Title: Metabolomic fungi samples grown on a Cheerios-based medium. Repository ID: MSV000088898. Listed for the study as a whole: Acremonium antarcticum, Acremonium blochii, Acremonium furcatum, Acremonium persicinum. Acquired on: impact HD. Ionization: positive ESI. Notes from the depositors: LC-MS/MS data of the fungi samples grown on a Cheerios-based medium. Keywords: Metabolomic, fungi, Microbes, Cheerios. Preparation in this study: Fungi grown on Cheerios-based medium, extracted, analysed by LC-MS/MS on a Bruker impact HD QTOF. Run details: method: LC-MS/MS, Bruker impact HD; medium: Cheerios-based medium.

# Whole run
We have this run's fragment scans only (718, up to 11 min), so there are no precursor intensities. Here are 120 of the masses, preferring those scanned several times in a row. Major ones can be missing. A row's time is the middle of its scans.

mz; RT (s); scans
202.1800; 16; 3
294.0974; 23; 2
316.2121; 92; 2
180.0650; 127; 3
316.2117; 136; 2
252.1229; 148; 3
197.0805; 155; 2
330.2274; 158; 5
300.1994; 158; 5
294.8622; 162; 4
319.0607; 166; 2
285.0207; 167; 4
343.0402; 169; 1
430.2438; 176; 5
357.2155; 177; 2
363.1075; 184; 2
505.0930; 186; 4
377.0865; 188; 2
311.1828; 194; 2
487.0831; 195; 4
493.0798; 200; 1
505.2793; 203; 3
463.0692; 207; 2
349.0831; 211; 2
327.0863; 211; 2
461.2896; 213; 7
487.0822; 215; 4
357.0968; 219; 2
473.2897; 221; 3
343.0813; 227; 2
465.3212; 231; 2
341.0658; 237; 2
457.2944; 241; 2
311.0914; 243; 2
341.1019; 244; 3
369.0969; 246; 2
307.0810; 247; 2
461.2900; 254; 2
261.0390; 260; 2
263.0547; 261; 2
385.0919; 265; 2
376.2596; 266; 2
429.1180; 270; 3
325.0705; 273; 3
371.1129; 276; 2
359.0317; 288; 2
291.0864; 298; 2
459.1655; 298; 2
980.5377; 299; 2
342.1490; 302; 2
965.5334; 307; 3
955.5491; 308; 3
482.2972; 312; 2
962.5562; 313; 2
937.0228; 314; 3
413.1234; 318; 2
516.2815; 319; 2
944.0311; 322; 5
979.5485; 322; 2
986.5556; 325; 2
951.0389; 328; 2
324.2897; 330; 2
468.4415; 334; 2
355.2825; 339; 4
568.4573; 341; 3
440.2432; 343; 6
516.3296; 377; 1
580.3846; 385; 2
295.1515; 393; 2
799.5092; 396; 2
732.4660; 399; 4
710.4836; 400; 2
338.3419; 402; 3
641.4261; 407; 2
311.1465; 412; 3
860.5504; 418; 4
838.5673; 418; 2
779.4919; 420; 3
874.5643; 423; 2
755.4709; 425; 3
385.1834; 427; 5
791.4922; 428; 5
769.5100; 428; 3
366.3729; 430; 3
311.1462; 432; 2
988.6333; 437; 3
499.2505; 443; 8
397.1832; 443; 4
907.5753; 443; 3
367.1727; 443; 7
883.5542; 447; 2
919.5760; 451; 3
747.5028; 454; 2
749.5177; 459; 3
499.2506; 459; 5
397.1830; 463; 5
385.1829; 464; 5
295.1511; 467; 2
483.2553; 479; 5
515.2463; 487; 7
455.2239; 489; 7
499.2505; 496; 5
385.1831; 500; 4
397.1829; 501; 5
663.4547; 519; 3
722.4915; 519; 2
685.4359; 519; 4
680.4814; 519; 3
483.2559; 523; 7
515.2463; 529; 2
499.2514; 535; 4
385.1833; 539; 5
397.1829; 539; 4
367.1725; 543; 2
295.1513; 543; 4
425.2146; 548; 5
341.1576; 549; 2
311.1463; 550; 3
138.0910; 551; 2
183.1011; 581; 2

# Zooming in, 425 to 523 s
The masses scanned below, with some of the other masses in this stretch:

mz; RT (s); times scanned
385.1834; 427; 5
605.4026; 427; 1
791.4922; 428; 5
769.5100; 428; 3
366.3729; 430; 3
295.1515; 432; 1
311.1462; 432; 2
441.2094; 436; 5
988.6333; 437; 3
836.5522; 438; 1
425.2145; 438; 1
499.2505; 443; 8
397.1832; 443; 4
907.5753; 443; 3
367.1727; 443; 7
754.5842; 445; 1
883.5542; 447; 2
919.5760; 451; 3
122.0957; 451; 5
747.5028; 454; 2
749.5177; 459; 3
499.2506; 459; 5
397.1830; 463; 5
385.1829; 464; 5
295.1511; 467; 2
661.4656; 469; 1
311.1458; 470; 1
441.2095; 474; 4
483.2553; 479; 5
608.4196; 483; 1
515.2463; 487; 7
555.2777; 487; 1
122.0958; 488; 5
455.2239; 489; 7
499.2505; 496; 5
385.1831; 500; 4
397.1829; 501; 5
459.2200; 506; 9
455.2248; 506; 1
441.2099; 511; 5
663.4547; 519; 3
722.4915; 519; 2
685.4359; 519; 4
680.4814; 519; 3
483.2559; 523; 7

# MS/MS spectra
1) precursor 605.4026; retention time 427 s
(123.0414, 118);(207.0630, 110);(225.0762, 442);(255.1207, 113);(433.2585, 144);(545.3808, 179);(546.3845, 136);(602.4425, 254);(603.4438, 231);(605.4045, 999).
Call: Mass differences fit C2H4O2 to 545.3808. Formula: undetermined. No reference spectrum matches.

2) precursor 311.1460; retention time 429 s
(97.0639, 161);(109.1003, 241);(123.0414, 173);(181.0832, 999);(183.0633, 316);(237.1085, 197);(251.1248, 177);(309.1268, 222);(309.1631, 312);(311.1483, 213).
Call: Tentative composition C14H24NaO6+. A better scan would help confirm this. Estimated probability 0.81.
Peak formulas, by exact mass:
  m/z 311.1483 precursor
  m/z 251.1248 C12H20NaO4+ (loss of C2H4O2)
  m/z 237.1085 C11H18NaO4+ (loss of C3H6O2)
  m/z 181.0832 C8H14NaO3+ (loss of C6H10O3)
  m/z 109.1003 C8H13+
  m/z 97.0639 C6H9O+

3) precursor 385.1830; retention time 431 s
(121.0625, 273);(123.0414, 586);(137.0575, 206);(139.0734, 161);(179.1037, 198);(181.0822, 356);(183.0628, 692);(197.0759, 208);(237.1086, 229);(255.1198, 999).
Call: Tentative composition C17H30NaO8+. Estimated probability 0.60.
Peak formulas, by exact mass:
  m/z 255.1198 C11H20NaO5+ (loss of C6H10O3)
  m/z 237.1086 C11H18NaO4+ (loss of C6H12O4)
  m/z 183.0628 C7H12NaO4+
  m/z 181.0822 C8H14NaO3+
  m/z 179.1037 C9H16NaO2+
  m/z 139.0734 C6H12NaO2+
  m/z 137.0575 C6H10NaO2+
  m/z 121.0625 C6H10NaO+

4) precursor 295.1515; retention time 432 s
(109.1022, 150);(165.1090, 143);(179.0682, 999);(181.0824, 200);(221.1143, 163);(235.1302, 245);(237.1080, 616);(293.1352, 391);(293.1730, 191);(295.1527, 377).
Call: Tentative composition C14H24NaO5+. A better scan would help confirm this.

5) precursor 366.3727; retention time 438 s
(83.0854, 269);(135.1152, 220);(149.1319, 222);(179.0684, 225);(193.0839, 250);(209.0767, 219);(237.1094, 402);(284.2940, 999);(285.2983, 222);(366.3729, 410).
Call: Tentative composition C24H48NO+. Much of the strong signal is not assigned to this ion.

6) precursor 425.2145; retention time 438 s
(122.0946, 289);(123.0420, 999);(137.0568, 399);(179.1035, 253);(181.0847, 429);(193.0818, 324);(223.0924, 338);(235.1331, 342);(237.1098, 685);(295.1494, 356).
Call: Ion C20H34NaO8+, likely [M+Na]+ of C20H34O8; structure open. Estimated probability 0.88.
Peak formulas, by exact mass:
  m/z 237.1098 C11H18NaO4+ (loss of C9H16O4)
  m/z 223.0924 C10H16NaO4+
  m/z 181.0847 C10H13O3+
  m/z 179.1035 C9H16NaO2+
  m/z 137.0568 C6H10NaO2+

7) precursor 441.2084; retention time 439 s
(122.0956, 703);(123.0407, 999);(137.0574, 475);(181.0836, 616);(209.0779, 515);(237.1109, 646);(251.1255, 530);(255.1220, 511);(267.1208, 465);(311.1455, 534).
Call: Ion C20H34NaO9+, likely [M+Na]+ of C20H34O9; structure open. A better scan would help confirm this. Estimated probability 0.75.
Peak formulas, by exact mass:
  m/z 311.1455 C14H24NaO6+ (loss of C6H10O3)
  m/z 267.1208 C14H19O5+
  m/z 255.1220 C13H19O5+ (loss of C7H15NaO4)
  m/z 237.1109 C13H17O4+
  m/z 209.0779 C9H14NaO4+
  m/z 181.0836 C8H14NaO3+
  m/z 137.0574 C6H10NaO2+

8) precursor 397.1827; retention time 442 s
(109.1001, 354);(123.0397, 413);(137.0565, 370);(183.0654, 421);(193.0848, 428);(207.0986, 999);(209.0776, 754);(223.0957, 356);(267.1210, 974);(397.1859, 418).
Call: Ion C18H30NaO8+, likely [M+Na]+ of C18H30O8; structure open. A better scan would help confirm this. Estimated probability 0.84.
Peak formulas, by exact mass:
  m/z 397.1859 precursor
  m/z 267.1210 C14H19O5+
  m/z 223.0957 C12H15O4+
  m/z 209.0776 C9H14NaO4+ (loss of C9H16O4)
  m/z 207.0986 C10H16NaO3+ (loss of C8H14O5)
  m/z 193.0848 C11H13O3+
  m/z 183.0654 C9H11O4+
  m/z 137.0565 C6H10NaO2+
  m/z 109.1001 C8H13+

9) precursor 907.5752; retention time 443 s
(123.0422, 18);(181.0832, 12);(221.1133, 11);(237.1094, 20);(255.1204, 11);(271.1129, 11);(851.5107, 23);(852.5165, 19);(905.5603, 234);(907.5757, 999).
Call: Tentative composition C48H84NaO14+. A better scan would help confirm this.

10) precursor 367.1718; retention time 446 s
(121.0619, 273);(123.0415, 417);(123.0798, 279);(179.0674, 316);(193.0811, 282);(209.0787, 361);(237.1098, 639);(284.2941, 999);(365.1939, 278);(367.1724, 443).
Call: Ion C17H28NaO7+, likely [M+Na]+ of C17H28O7; structure open. A better scan would help confirm this. Estimated probability 0.75.
Peak formulas, by exact mass:
  m/z 367.1724 precursor
  m/z 237.1098 C11H18NaO4+ (loss of C6H10O3)
  m/z 179.0674 C8H12NaO3+ (loss of C9H16O4)
  m/z 121.0619 C6H10NaO+

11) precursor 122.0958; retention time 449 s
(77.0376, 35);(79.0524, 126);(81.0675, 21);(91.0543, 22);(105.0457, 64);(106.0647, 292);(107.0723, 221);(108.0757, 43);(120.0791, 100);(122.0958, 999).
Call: Mass differences fit C2H7N to 77.0376. By mass alone: 106.0647 C7H8N+, 91.0543 C7H7+. Formula: undetermined. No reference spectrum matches.

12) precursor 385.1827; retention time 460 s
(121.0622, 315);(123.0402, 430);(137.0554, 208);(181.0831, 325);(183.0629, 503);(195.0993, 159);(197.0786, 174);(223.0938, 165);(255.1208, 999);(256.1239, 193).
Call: Tentative composition C17H30NaO8+. Estimated probability 0.60.
Peak formulas, by exact mass:
  m/z 255.1208 C13H19O5+
  m/z 223.0938 C10H16NaO4+ (loss of C7H14O4)
  m/z 197.0786 C8H14NaO4+ (loss of C9H16O4)
  m/z 195.0993 C9H16NaO3+ (loss of C8H14O5)
  m/z 183.0629 C7H12NaO4+
  m/z 181.0831 C8H14NaO3+
  m/z 121.0622 C6H10NaO+

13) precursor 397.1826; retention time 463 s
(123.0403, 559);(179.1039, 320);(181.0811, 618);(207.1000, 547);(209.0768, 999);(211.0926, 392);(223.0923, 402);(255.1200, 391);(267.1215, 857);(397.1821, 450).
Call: Ion C18H30NaO8+, likely [M+Na]+ of C18H30O8; structure open. A better scan would help confirm this. Estimated probability 0.83.
Peak formulas, by exact mass:
  m/z 397.1821 precursor
  m/z 267.1215 C14H19O5+
  m/z 255.1200 C11H20NaO5+ (loss of C7H10O3)
  m/z 223.0923 C10H16NaO4+ (loss of C8H14O4)
  m/z 211.0926 C9H16NaO4+ (loss of C9H14O4)
  m/z 209.0768 C9H14NaO4+ (loss of C9H16O4)
  m/z 207.1000 C12H15O3+
  m/z 179.1039 C9H16NaO2+

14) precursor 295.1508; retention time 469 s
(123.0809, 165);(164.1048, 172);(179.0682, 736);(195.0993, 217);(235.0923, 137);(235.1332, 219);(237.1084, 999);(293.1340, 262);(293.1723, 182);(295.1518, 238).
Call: Tentative composition C14H24NaO5+. A better scan would help confirm this. Estimated probability 0.70.
Peak formulas, by exact mass:
  m/z 295.1518 precursor
  m/z 237.1084 C11H18NaO4+ (loss of C3H6O)
  m/z 235.0923 C11H16NaO4+ (loss of C3H8O)
  m/z 195.0993 C9H16NaO3+ (loss of C5H8O2)
  m/z 179.0682 C8H12NaO3+ (loss of C6H12O2)

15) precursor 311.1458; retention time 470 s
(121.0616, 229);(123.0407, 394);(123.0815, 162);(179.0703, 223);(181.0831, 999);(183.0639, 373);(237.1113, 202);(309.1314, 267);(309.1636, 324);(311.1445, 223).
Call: Tentative composition C14H24NaO6+. The call may need more than this one scan. Estimated probability 0.57.
Peak formulas, by exact mass:
  m/z 311.1445 precursor
  m/z 237.1113 C13H17O4+
  m/z 183.0639 C9H11O4+
  m/z 181.0831 C8H14NaO3+ (loss of C6H10O3)
  m/z 121.0616 C6H10NaO+ (loss of C8H14O5)

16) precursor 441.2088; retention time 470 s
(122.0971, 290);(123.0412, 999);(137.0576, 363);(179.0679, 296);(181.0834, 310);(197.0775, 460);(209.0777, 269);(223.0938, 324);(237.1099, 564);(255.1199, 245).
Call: Ion C20H34NaO9+, likely [M+Na]+ of C20H34O9; structure open. A better scan would help confirm this. Estimated probability 0.81.
Peak formulas, by exact mass:
  m/z 255.1199 C11H20NaO5+ (loss of C9H14O4)
  m/z 223.0938 C10H16NaO4+
  m/z 209.0777 C9H14NaO4+
  m/z 197.0775 C8H14NaO4+
  m/z 181.0834 C8H14NaO3+
  m/z 179.0679 C8H12NaO3+
  m/z 137.0576 C6H10NaO2+

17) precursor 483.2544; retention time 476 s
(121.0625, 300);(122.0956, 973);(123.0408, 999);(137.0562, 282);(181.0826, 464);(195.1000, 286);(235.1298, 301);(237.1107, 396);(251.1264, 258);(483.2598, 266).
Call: Tentative composition C23H40NaO9+. A better scan would help confirm this. Estimated probability 0.50.
Peak formulas, by exact mass:
  m/z 483.2598 precursor
  m/z 251.1264 C14H19O4+
  m/z 237.1107 C13H17O4+
  m/z 235.1298 C12H20NaO3+
  m/z 195.1000 C11H15O3+
  m/z 181.0826 C8H14NaO3+
  m/z 137.0562 C6H10NaO2+
  m/z 121.0625 C6H10NaO+

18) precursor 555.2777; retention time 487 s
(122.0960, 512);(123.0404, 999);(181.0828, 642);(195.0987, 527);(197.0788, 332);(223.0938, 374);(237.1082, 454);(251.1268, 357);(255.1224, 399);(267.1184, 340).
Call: Ion C26H44NaO11+, likely [M+Na]+ of C26H44O11; structure open. A better scan would help confirm this. Estimated probability 0.78.
Peak formulas, by exact mass:
  m/z 267.1184 C12H20NaO5+
  m/z 255.1224 C13H19O5+
  m/z 251.1268 C14H19O4+
  m/z 237.1082 C11H18NaO4+
  m/z 223.0938 C10H16NaO4+
  m/z 195.0987 C9H16NaO3+
  m/z 181.0828 C8H14NaO3+

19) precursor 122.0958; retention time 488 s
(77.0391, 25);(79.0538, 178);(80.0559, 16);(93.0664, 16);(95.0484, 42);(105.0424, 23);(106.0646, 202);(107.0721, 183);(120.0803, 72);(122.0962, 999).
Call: Composition C8H12N+; not identified further. Estimated probability 0.92.
Peak formulas, by exact mass:
  m/z 122.0962 precursor
  m/z 107.0721 C7H9N+•
  m/z 106.0646 C7H8N+ (loss of CH4)
  m/z 79.0538 C6H7+ (loss of C2H5N)
  m/z 77.0391 C6H5+ (loss of C2H7N)

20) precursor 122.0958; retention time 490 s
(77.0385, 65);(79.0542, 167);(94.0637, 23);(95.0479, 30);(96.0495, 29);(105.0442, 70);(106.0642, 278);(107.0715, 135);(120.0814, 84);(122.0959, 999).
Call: Mass differences fit C2H7N to 77.0385. By mass alone: 79.0542 C6H7+, 77.0385 C6H5+. Formula: undetermined. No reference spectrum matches.

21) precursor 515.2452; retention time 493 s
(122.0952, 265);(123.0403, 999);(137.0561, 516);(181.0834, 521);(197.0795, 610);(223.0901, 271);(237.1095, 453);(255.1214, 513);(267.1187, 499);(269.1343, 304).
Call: Tentative composition C23H40NaO11+. A better scan would help confirm this. Estimated probability 0.61.
Peak formulas, by exact mass:
  m/z 269.1343 C12H22NaO5+
  m/z 267.1187 C12H20NaO5+
  m/z 255.1214 C13H19O5+
  m/z 237.1095 C11H18NaO4+
  m/z 197.0795 C10H13O4+
  m/z 181.0834 C8H14NaO3+
  m/z 137.0561 C6H10NaO2+

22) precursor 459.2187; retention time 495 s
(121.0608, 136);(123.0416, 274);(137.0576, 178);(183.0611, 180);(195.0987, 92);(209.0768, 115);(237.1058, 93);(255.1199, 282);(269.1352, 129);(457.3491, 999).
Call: Probably not a sample metabolite as such: magnesium adduct ion, MgC16H38N3O8Cl+. Estimated probability 0.85.

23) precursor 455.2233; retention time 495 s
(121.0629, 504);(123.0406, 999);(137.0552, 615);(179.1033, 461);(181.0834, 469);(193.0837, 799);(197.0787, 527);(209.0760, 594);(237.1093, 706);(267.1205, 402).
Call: Tentative composition C21H36NaO9+. A better scan would help confirm this. Estimated probability 0.63.
Peak formulas, by exact mass:
  m/z 237.1093 C11H18NaO4+
  m/z 193.0837 C9H14NaO3+
  m/z 181.0834 C8H14NaO3+
  m/z 179.1033 C9H16NaO2+
  m/z 121.0629 C6H10NaO+

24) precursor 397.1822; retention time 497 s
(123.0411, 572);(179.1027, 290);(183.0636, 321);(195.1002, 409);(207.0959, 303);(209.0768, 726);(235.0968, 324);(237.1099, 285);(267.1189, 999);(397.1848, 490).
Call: Ion C18H30NaO8+, likely [M+Na]+ of C18H30O8; structure open. A better scan would help confirm this. Estimated probability 0.83.
Peak formulas, by exact mass:
  m/z 397.1848 precursor
  m/z 267.1189 C12H20NaO5+ (loss of C6H10O3)
  m/z 209.0768 C9H14NaO4+ (loss of C9H16O4)
  m/z 195.1002 C11H15O3+
  m/z 183.0636 C9H11O4+
  m/z 179.1027 C9H16NaO2+

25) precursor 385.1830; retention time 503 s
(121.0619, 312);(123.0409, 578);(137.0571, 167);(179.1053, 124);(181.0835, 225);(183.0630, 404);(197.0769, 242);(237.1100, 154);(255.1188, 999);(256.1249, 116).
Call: Tentative composition C17H30NaO8+. Estimated probability 0.60.
Peak formulas, by exact mass:
  m/z 255.1188 C11H20NaO5+ (loss of C6H10O3)
  m/z 197.0769 C8H14NaO4+ (loss of C9H16O4)
  m/z 183.0630 C7H12NaO4+
  m/z 181.0835 C8H14NaO3+
  m/z 179.1053 C11H15O2+
  m/z 137.0571 C6H10NaO2+
  m/z 121.0619 C6H10NaO+

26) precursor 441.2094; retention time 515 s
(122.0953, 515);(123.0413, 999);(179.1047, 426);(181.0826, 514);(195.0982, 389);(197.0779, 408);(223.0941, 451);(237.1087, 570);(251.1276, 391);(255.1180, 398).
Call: Ion C20H34NaO9+, likely [M+Na]+ of C20H34O9; structure open. A better scan would help confirm this. Estimated probability 0.81.
Peak formulas, by exact mass:
  m/z 251.1276 C14H19O4+
  m/z 237.1087 C11H18NaO4+
  m/z 223.0941 C10H16NaO4+
  m/z 197.0779 C8H14NaO4+
  m/z 195.0982 C9H16NaO3+
  m/z 181.0826 C8H14NaO3+

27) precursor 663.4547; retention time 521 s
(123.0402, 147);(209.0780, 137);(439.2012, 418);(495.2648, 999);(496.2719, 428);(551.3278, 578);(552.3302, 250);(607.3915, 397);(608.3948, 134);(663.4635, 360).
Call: Likely Tris(2,4-di-tert-butylphenyl)phosphate, CC(C)(C)c1ccc(OP(=O)(Oc2ccc(C(C)(C)C)cc2C(C)(C)C)Oc2ccc(C(C)(C)C)cc2C(C)(C)C)c(C(C)(C)C)c1 (C42H63O4P, [M+H]+). Estimated probability 0.79.
Peak formulas, by exact mass:
  m/z 551.3278 C34H48O4P+ (loss of C8H16)
  m/z 496.2719 C30H41O4P+•
  m/z 495.2648 C30H40O4P+ (loss of C12H24)
  m/z 439.2012 C26H32O4P+
Ranked candidates for C42H63O4P [M+H]+:
  Tris(2,4-di-tert-butylphenyl)phosphate, CC(C)(C)c1ccc(OP(=O)(Oc2ccc(C(C)(C)C)cc2C(C)(C)C)Oc2ccc(C(C)(C)C)cc2C(C)(C)C)c(C(C)(C)C)c1, p=79%
  not listed, p=21%

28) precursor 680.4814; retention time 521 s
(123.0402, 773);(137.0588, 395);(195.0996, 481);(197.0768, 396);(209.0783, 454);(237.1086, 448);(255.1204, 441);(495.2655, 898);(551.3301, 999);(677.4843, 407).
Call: Appears at about the same time as scan 27, and the two masses fit one molecule, C42H63O4P, as [M+H]+ there and [M+NH4]+ here. The ion is then C42H67NO4P+.

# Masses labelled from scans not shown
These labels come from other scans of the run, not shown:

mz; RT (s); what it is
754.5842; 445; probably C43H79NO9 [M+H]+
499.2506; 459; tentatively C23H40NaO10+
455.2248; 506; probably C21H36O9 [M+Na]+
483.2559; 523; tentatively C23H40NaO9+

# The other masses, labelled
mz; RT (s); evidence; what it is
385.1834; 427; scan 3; tentatively C17H30NaO8+
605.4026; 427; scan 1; unknown
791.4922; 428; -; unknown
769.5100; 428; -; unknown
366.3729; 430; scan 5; tentatively C24H48NO+ (the spectrum may be mixed)
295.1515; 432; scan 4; tentatively C14H24NaO5+
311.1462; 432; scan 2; tentatively C14H24NaO6+
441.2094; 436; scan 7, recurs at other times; probably C20H34O9 [M+Na]+ (perhaps background, or a peak's tail)
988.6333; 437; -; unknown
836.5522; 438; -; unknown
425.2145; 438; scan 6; probably C20H34O8 [M+Na]+
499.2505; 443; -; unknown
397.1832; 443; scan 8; probably C18H30O8 [M+Na]+
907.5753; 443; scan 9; tentatively C48H84NaO14+
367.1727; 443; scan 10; probably C17H28O7 [M+Na]+
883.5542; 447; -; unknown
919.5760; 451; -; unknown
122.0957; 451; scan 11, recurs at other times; unknown (perhaps background, or a peak's tail)
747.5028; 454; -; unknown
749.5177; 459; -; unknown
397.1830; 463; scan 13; probably C18H30O8 [M+Na]+
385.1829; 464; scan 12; tentatively C17H30NaO8+
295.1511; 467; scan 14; tentatively C14H24NaO5+
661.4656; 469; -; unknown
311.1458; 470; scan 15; tentatively C14H24NaO6+
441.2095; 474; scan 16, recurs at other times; probably C20H34O9 [M+Na]+ (perhaps background, or a peak's tail)
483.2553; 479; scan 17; tentatively C23H40NaO9+
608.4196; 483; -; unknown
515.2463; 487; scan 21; tentatively C23H40NaO11+
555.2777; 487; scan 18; probably C26H44O11 [M+Na]+
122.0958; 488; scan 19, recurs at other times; C8H12N+ (perhaps background, or a peak's tail)
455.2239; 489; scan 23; tentatively C21H36NaO9+
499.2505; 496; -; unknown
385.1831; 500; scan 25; tentatively C17H30NaO8+
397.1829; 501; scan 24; probably C18H30O8 [M+Na]+
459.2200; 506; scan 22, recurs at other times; probably a magnesium adduct ion (perhaps background, or a peak's tail)
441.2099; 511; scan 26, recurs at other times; probably C20H34O9 [M+Na]+ (perhaps background, or a peak's tail)
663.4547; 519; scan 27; likely Tris(2,4-di-tert-butylphenyl)phosphate, C42H63O4P [M+H]+, usually a lab contaminant
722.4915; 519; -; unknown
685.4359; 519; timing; probably [M+Na]+ of the molecule that gives 663.4547 (likely Tris(2,4-di-tert-butylphenyl)phosphate), usually a lab contaminant
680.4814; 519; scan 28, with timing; probably [M+NH4]+ of the molecule that gives 663.4547 (likely Tris(2,4-di-tert-butylphenyl)phosphate), usually a lab contaminant

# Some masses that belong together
- At 519 s, 3 masses probably come from one molecule, likely Tris(2,4-di-tert-butylphenyl)phosphate (C42H63O4P), usually a lab contaminant: 663.4547 [M+H]+, 685.4359 [M+Na]+ and 680.4814 [M+NH4]+.